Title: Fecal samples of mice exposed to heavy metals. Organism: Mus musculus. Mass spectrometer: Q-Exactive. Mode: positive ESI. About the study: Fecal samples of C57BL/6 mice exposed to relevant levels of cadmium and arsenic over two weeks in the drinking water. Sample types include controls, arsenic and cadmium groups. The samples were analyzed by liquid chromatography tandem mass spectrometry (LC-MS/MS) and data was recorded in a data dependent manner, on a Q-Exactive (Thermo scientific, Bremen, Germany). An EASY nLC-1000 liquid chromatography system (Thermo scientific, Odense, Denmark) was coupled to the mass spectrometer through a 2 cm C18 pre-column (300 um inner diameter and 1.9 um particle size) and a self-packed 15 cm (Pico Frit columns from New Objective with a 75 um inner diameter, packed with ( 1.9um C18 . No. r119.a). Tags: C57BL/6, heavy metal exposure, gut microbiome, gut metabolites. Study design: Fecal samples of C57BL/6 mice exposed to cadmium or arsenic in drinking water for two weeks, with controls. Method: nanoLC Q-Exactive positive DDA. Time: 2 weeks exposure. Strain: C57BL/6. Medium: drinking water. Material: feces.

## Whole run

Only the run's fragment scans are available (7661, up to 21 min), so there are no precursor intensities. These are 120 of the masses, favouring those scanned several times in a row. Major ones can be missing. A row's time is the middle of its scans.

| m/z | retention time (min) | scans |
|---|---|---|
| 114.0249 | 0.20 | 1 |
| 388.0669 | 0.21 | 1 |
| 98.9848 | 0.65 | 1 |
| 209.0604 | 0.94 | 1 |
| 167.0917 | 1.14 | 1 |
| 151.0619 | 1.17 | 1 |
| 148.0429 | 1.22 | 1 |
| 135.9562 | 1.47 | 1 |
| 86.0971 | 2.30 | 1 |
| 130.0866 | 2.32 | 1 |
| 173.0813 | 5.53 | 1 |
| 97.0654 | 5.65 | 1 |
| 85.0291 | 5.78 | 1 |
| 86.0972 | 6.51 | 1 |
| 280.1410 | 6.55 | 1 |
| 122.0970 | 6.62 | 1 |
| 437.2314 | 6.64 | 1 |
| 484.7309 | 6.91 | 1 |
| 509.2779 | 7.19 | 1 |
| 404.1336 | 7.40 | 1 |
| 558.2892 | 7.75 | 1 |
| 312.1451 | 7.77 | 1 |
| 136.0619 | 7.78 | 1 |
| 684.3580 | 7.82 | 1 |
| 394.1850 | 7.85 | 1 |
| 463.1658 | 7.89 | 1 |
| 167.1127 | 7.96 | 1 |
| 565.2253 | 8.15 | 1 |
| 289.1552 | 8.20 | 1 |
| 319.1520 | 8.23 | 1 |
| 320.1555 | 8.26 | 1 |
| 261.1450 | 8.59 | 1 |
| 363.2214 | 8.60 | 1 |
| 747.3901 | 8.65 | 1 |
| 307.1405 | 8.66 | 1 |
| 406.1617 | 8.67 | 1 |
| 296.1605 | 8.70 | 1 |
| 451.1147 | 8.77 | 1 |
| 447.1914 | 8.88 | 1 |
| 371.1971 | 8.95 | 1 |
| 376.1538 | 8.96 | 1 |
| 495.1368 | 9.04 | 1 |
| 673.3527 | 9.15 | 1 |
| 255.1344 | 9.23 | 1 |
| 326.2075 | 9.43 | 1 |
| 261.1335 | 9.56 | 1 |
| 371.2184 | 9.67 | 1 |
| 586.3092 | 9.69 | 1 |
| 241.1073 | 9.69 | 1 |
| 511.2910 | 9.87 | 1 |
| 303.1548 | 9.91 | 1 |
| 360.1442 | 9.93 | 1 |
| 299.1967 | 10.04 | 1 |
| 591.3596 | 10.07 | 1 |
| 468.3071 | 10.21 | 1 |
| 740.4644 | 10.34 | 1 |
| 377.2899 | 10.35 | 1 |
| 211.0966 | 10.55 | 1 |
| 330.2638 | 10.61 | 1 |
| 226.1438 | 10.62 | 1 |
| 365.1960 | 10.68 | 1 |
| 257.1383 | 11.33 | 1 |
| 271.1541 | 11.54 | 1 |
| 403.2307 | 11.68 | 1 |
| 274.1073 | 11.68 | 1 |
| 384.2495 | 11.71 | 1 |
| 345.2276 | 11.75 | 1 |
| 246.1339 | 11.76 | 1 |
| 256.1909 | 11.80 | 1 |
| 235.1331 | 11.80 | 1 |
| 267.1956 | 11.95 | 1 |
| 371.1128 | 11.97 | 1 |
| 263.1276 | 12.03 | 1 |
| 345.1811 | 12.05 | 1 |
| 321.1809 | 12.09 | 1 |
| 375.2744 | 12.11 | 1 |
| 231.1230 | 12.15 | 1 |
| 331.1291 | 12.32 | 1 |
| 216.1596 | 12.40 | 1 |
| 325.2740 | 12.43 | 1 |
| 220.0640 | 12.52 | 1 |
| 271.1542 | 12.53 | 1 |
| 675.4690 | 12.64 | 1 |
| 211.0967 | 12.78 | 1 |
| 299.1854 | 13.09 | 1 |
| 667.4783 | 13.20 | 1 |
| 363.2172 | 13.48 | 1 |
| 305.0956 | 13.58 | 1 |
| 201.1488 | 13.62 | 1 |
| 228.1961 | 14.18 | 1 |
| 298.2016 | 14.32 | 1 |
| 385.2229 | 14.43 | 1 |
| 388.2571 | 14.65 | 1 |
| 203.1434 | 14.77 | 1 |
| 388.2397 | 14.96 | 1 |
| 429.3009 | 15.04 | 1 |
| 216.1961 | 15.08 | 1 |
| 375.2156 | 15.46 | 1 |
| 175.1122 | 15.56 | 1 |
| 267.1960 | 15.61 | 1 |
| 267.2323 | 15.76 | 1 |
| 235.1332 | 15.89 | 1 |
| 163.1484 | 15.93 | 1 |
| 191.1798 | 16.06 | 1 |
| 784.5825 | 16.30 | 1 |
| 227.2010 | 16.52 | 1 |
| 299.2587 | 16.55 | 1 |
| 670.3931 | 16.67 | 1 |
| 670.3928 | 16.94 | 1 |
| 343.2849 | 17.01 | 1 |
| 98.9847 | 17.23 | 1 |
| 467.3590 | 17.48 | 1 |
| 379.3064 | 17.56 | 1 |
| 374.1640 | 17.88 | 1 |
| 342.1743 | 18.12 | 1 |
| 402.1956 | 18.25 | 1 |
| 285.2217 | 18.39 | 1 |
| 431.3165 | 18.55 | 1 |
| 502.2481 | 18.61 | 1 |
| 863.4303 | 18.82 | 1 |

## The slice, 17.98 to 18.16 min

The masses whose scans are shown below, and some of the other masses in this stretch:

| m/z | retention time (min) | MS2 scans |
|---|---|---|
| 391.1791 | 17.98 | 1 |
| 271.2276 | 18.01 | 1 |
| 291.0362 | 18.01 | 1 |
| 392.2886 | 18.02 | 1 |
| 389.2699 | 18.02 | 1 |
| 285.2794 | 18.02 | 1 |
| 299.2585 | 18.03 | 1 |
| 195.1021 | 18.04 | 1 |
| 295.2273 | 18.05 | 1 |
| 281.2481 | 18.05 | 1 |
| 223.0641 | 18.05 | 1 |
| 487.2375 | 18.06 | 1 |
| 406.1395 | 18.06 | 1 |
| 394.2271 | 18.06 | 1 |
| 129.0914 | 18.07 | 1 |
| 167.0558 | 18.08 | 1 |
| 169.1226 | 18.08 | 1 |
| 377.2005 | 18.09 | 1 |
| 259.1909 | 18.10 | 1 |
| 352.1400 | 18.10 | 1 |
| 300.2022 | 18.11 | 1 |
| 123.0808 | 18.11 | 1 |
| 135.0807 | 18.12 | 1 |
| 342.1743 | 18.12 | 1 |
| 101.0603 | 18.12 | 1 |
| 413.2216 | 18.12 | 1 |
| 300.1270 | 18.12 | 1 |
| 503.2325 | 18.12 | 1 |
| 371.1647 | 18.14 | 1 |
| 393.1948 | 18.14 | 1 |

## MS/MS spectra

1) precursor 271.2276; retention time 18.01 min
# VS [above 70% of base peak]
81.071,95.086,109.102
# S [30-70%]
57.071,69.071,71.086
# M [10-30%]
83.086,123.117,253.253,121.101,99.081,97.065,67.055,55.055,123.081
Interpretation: The ion is C16H31O3+.
Peak assignments:
  55.055 C4H7+
  57.071 C4H9+
  67.055 C5H7+
  69.071 C5H9+
  71.086 C5H11+
  81.071 C6H9+
  83.086 C6H11+
  95.086 C7H11+
  97.065 C6H9O+
  99.081 C6H11O+
  109.102 C8H13+
  121.101 C9H13+
  123.081 C8H11O+
  123.117 C9H15+

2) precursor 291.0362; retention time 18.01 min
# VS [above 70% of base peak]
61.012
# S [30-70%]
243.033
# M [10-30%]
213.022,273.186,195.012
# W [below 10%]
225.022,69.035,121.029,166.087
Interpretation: Tentative formulas, best first: C11H15O5S2+ 0.79. The first would be C11H14O5S2 as [M+H]+. Assuming C11H15O5S2+: fragments: 243.033 C10H11O5S+, 225.022 C10H9O4S+, 213.022 C9H9O4S+, 195.012 C9H7O3S+, 121.029 C7H5O2+, 69.035 C4H5O+, 61.012 C2H5S+. Mass differences fit CH4S to 243.033.

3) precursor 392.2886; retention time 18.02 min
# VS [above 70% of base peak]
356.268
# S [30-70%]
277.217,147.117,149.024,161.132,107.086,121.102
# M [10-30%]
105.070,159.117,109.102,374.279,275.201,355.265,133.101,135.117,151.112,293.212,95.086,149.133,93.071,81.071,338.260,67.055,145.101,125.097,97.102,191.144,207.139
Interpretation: Likely formula C24H38O4 ([M+H]+, ion C24H39O4+). Class: Steroids and steroid derivatives. What was isolated is the M+1 isotope of that ion.

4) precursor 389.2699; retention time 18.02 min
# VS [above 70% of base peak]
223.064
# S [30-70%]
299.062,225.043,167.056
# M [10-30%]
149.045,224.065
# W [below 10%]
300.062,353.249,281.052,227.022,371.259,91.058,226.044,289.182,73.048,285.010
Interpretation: Reads as siloxane background ion.

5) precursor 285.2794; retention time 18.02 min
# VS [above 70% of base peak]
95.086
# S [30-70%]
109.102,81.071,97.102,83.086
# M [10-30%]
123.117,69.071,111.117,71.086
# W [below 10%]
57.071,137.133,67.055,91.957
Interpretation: The ion is C18H37O2+. Class: Fatty Acyls.
Peak assignments:
  57.071 C4H9+
  67.055 C5H7+
  69.071 C5H9+
  71.086 C5H11+
  81.071 C6H9+
  83.086 C6H11+
  95.086 C7H11+
  97.102 C7H13+
  109.102 C8H13+
  111.117 C8H15+
  123.117 C9H15+
  137.133 C10H17+

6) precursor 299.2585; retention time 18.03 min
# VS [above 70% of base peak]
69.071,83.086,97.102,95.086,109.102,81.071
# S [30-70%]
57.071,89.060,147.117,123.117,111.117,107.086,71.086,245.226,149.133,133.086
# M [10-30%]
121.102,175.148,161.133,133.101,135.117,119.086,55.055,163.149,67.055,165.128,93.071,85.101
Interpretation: The ion is C18H35O3+.
Peak assignments:
  55.055 C4H7+
  57.071 C4H9+
  67.055 C5H7+
  69.071 C5H9+
  71.086 C5H11+
  81.071 C6H9+
  83.086 C6H11+
  85.101 C6H13+
  93.071 C7H9+
  95.086 C7H11+
  97.102 C7H13+
  107.086 C8H11+
  109.102 C8H13+
  111.117 C8H15+
  119.086 C9H11+
  121.102 C9H13+
  123.117 C9H15+
  133.101 C10H13+
  135.117 C10H15+
  147.117 C11H15+
  149.133 C11H17+
  161.133 C12H17+
  163.149 C12H19+
  245.226 C18H29+ loss of 3 H2O

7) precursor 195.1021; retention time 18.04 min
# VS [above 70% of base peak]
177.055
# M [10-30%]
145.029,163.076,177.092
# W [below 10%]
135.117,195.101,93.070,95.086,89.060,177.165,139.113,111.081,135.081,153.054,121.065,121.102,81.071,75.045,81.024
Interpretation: The ion is C11H15O3+. Possibly formed in the source. Much of the strong signal is not assigned to this ion.

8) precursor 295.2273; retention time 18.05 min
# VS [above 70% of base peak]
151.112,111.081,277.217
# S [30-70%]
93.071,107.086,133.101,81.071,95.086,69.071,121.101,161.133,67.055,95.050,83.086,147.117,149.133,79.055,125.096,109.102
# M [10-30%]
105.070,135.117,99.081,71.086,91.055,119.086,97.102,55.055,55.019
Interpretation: The ion is C18H31O3+. Class: Fatty Acyls.
Peak assignments:
  55.019 C3H3O+
  55.055 C4H7+
  67.055 C5H7+
  69.071 C5H9+
  71.086 C5H11+
  79.055 C6H7+
  81.071 C6H9+
  83.086 C6H11+
  91.055 C7H7+
  93.071 C7H9+
  95.050 C6H7O+
  95.086 C7H11+
  97.102 C7H13+
  99.081 C6H11O+
  105.070 C8H9+
  107.086 C8H11+
  109.102 C8H13+
  111.081 C7H11O+
  119.086 C9H11+
  121.101 C9H13+
  125.096 C8H13O+
  133.101 C10H13+
  135.117 C10H15+
  147.117 C11H15+
  149.133 C11H17+
  151.112 C10H15O+
  161.133 C12H17+
  277.217 C18H29O2+ loss of H2O

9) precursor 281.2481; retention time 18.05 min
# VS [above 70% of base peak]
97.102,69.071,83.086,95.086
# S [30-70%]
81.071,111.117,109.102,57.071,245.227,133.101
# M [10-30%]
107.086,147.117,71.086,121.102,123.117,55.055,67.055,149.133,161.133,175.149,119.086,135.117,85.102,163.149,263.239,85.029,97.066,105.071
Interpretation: The ion is C18H33O2+. Class: Fatty Acyls.
Peak assignments:
  55.055 C4H7+
  57.071 C4H9+
  67.055 C5H7+
  69.071 C5H9+
  71.086 C5H11+
  81.071 C6H9+
  83.086 C6H11+
  85.029 C4H5O2+
  85.102 C6H13+
  95.086 C7H11+
  97.066 C6H9O+
  97.102 C7H13+
  105.071 C8H9+
  107.086 C8H11+
  109.102 C8H13+
  111.117 C8H15+
  119.086 C9H11+
  121.102 C9H13+
  123.117 C9H15+
  133.101 C10H13+
  135.117 C10H15+
  147.117 C11H15+
  149.133 C11H17+
  163.149 C12H19+
  245.227 C18H29+ loss of 2 H2O
  263.239 C18H31O+ loss of H2O

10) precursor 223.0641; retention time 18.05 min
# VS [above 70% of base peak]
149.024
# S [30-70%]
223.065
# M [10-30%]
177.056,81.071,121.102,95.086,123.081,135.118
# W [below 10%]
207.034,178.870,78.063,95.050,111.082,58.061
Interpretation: By mass alone: 111.082 C7H11O+, 95.086 C7H11+, 95.050 C6H7O+, 81.071 C6H9+.

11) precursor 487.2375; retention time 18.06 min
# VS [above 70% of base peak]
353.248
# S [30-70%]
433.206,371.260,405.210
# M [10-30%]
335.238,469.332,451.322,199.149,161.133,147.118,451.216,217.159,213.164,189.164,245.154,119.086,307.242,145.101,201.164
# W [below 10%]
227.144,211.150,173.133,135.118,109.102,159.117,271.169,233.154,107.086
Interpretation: Ion formula probably C24H39O8S+. Class: Steroids and steroid derivatives.
Peak assignments:
  107.086 C8H11+
  109.102 C8H13+
  119.086 C9H11+
  135.118 C10H15+
  145.101 C11H13+
  147.118 C11H15+
  159.117 C12H15+
  161.133 C12H17+
  173.133 C13H17+
  189.164 C14H21+
  199.149 C15H19+
  201.164 C15H21+
  211.150 C16H19+
  213.164 C16H21+
  217.159 C15H21O+
  227.144 C16H19O+
  233.154 C15H21O2+
  245.154 C16H21O2+
  271.169 C18H23O2+
  307.242 C23H31+
  405.210 C23H33O4S+
  433.206 C24H33O5S+ loss of 3 H2O
  451.216 C24H35O6S+ loss of 2 H2O

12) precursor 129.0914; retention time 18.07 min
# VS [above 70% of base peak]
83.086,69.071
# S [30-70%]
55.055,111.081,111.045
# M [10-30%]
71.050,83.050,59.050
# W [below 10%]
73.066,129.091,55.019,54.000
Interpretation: Likely formula C7H12O2 ([M+H]+, ion C7H13O2+).
Peak assignments:
  55.019 C3H3O+ loss of C4H10O
  55.055 C4H7+ loss of C3H6O2
  59.050 C3H7O+ loss of C4H6O
  69.071 C5H9+ loss of C2H4O2
  71.050 C4H7O+ loss of C3H6O
  73.066 C4H9O+ loss of C3H4O
  83.050 C5H7O+ loss of C2H6O
  83.086 C6H11+ loss of CH2O2
  111.081 C7H11O+ loss of H2O
  129.091 precursor

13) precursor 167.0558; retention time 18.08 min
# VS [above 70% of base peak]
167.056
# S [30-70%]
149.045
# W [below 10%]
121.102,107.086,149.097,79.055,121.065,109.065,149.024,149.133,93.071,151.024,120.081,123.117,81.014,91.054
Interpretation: Reads as siloxane background ion.

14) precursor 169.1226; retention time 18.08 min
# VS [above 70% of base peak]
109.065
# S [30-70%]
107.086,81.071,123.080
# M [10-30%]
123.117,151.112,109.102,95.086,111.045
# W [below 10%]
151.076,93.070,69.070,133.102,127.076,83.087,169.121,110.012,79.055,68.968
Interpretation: The ion is C10H17O2+.
Peak assignments:
  69.070 C5H9+
  79.055 C6H7+ loss of C4H10O2
  81.071 C6H9+ loss of C4H8O2
  83.087 C6H11+ loss of C4H6O2
  93.070 C7H9+ loss of C3H8O2
  95.086 C7H11+ loss of C3H6O2
  107.086 C8H11+ loss of C2H6O2
  109.065 C7H9O+ loss of C3H8O
  109.102 C8H13+ loss of C2H4O2
  111.045 C6H7O2+ loss of C4H10
  123.080 C8H11O+ loss of C2H6O
  123.117 C9H15+ loss of CH2O2
  127.076 C7H11O2+ loss of C3H6
  133.102 C10H13+ loss of 2 H2O
  151.112 C10H15O+ loss of H2O
  169.121 precursor

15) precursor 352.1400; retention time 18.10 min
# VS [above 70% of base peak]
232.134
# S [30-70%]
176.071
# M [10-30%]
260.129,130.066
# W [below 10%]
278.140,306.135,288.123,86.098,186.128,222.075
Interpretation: Likely formula C17H21NO7 ([M+H]+, ion C17H22NO7+). Class: Carboxylic acids and derivatives.
Peak assignments:
  86.098 C5H12N+
  130.066 C9H8N+
  176.071 C10H10NO2+
  186.128 C13H16N+
  232.134 C14H18NO2+
  260.129 C15H18NO3+ loss of C2H4O4
  278.140 C15H20NO4+ loss of C2H2O3
  288.123 C16H18NO4+ loss of CH2O2 + H2O
  306.135 C16H20NO5+ loss of CH2O2

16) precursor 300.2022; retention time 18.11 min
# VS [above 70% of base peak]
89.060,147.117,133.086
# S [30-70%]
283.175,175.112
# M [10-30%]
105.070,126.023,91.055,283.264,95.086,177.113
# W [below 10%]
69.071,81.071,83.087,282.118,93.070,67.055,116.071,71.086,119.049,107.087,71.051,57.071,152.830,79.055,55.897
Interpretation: Likely Hexaethylene glycol, OCCOCCOCCOCCOCCOCCO (C12H26O7, [M+NH4]+). Class: Organooxygen compounds. This scan alone may not settle the call.
Peak assignments:
  57.071 C4H9+
  67.055 C5H7+
  69.071 C5H9+
  71.086 C5H11+
  79.055 C6H7+
  81.071 C6H9+
  83.087 C6H11+
  89.060 C4H9O2+ from *CCOCCO
  91.055 C7H7+
  93.070 C7H9+
  95.086 C7H11+
  105.070 C8H9+
  107.087 C8H11+
  119.049 C8H7O+
  133.086 C6H13O3+ from *CCOCCOCCO
  147.117 C11H15+
  283.175 C12H27O7+ loss of NH3
Ranked candidates for C12H26O7 [M+NH4]+:
  Hexaethylene glycol, OCCOCCOCCOCCOCCOCCO: 0.84
  something else: 0.16

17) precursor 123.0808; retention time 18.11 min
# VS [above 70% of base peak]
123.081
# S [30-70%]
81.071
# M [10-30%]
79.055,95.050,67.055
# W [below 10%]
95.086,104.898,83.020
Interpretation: Likely formula C8H10O ([M+H]+, ion C8H11O+).
Peak assignments:
  67.055 C5H7+ loss of C3H4O
  79.055 C6H7+ loss of C2H4O
  81.071 C6H9+ loss of C2H2O
  95.050 C6H7O+ loss of C2H4
  95.086 C7H11+ loss of CO
  123.081 precursor
Ranked candidates for C8H10O [M+H]+:
  4-Ethylphenol, CCc1ccc(O)cc1: 0.07
  1-Phenylethanol, CC(O)c1ccccc1: 0.07
  2-Ethylphenol, CCc1ccccc1O: 0.04
  2-Methylbenzyl alcohol, Cc1ccccc1CO: 0.03
  something else: 0.79

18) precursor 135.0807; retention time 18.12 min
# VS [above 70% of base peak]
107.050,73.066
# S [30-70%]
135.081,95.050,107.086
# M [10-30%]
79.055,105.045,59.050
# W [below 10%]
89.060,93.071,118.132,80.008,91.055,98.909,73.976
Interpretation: The ion is C9H11O+.
Peak assignments:
  59.050 C3H7O+ loss of C6H4
  79.055 C6H7+ loss of C3H4O
  91.055 C7H7+ loss of C2H4O
  93.071 C7H9+ loss of C2H2O
  95.050 C6H7O+ loss of C3H4
  107.050 C7H7O+ loss of C2H4
  107.086 C8H11+ loss of CO
  135.081 precursor

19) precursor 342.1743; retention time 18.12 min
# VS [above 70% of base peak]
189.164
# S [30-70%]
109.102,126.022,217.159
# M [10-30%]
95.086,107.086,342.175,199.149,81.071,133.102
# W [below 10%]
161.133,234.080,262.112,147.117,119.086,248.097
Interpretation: The ion is C17H28NO4S+. Class: Prenol lipids.
Peak assignments:
  81.071 C6H9+
  95.086 C7H11+
  107.086 C8H11+
  109.102 C8H13+
  126.022 C2H8NO3S+
  133.102 C10H13+
  161.133 C12H17+
  189.164 C14H21+
  199.149 C15H19+
  217.159 C15H21O+
  342.175 precursor

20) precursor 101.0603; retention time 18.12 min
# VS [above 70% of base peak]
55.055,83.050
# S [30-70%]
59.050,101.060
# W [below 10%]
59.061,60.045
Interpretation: The ion is C5H9O2+. Class: Lactones.
Peak assignments:
  55.055 C4H7+ loss of CH2O2
  59.050 C3H7O+ loss of C2H2O
  83.050 C5H7O+ loss of H2O
  101.060 precursor

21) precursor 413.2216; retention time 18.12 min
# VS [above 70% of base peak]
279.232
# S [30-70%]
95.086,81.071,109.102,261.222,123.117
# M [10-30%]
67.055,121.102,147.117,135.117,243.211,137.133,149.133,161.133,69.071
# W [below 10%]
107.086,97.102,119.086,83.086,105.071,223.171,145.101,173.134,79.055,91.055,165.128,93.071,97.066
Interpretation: By mass alone: 173.134 C13H17+, 161.133 C12H17+, 149.133 C11H17+, 147.117 C11H15+, 145.101 C11H13+, 137.133 C10H17+, 135.117 C10H15+, 123.117 C9H15+, 121.102 C9H13+, 119.086 C9H11+, 109.102 C8H13+, 107.086 C8H11+, 105.071 C8H9+, 97.102 C7H13+, 97.066 C6H9O+, 95.086 C7H11+, 93.071 C7H9+, 91.055 C7H7+, 83.086 C6H11+, 81.071 C6H9+, 79.055 C6H7+, 69.071 C5H9+, 67.055 C5H7+.

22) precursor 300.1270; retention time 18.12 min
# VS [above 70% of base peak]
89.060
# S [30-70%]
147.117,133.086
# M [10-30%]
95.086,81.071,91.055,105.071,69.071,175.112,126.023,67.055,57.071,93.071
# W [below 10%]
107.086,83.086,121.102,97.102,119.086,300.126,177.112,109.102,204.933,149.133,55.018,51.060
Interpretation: Tentative formulas, best first: C14H22NO4S+ 0.85. The first would be C14H21NO4S as [M+H]+. Assuming C14H22NO4S+: assigned ions: 175.112 C12H15O+, 149.133 C11H17+, 147.117 C11H15+, 126.023 C2H8NO3S+, 121.102 C9H13+, 119.086 C9H11+, 109.102 C8H13+, 107.086 C8H11+, 105.071 C8H9+, 97.102 C7H13+, 95.086 C7H11+, 93.071 C7H9+, 91.055 C7H7+, 83.086 C6H11+, 81.071 C6H9+, 69.071 C5H9+, 67.055 C5H7+, 57.071 C4H9+, 55.018 C3H3O+.

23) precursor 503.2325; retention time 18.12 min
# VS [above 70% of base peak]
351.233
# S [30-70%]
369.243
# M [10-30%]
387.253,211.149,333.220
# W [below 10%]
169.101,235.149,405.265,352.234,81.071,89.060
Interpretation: Tentative formulas, best first: C25H35N4O5S+ 0.10. By mass alone: 169.101 C13H13+.

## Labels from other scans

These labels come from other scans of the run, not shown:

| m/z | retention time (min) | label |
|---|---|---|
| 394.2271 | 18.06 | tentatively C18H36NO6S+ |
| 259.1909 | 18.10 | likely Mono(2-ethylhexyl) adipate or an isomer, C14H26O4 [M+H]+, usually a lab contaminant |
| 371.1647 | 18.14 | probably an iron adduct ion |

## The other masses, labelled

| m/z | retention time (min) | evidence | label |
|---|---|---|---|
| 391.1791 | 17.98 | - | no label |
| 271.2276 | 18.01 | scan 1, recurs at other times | C16H31O3+ (perhaps background, or a peak's tail) |
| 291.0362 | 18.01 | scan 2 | no label |
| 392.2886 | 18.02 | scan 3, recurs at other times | perhaps an isotope peak of C24H39O4+ (perhaps background, or a peak's tail) |
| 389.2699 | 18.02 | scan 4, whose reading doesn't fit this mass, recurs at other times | no label (perhaps background, or a peak's tail) |
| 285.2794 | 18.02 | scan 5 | C18H37O2+ |
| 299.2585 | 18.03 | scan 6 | C18H35O3+ |
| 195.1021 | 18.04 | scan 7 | probably C11H15O3+ (the spectrum may be mixed) |
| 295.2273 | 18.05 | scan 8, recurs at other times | C18H31O3+ (perhaps background, or a peak's tail) |
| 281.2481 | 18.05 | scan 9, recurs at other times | C18H33O2+ (perhaps background, or a peak's tail) |
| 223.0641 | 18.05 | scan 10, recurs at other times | no label (perhaps background, or a peak's tail) |
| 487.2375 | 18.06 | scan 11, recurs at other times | tentatively C24H39O8S+ (perhaps background, or a peak's tail) |
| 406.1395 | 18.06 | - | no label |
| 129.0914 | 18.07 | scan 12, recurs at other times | probably C7H12O2 [M+H]+ (perhaps background, or a peak's tail) |
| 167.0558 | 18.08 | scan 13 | probably a siloxane background ion |
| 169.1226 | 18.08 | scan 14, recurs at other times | C10H17O2+ (perhaps background, or a peak's tail) |
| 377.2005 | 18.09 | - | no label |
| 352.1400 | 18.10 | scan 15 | probably C17H21NO7 [M+H]+ |
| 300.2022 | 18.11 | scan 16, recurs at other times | likely Hexaethylene glycol, C12H26O7 [M+NH4]+, usually a lab contaminant (perhaps background, or a peak's tail) |
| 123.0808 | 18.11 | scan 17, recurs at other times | probably C8H10O [M+H]+ (perhaps background, or a peak's tail) |
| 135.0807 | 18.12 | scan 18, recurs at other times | C9H11O+ (perhaps background, or a peak's tail) |
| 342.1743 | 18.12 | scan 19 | C17H28NO4S+ |
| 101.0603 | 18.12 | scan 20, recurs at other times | C5H9O2+ (perhaps background, or a peak's tail) |
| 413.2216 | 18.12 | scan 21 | no label |
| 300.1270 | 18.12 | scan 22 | no label |
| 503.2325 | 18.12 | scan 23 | no label |
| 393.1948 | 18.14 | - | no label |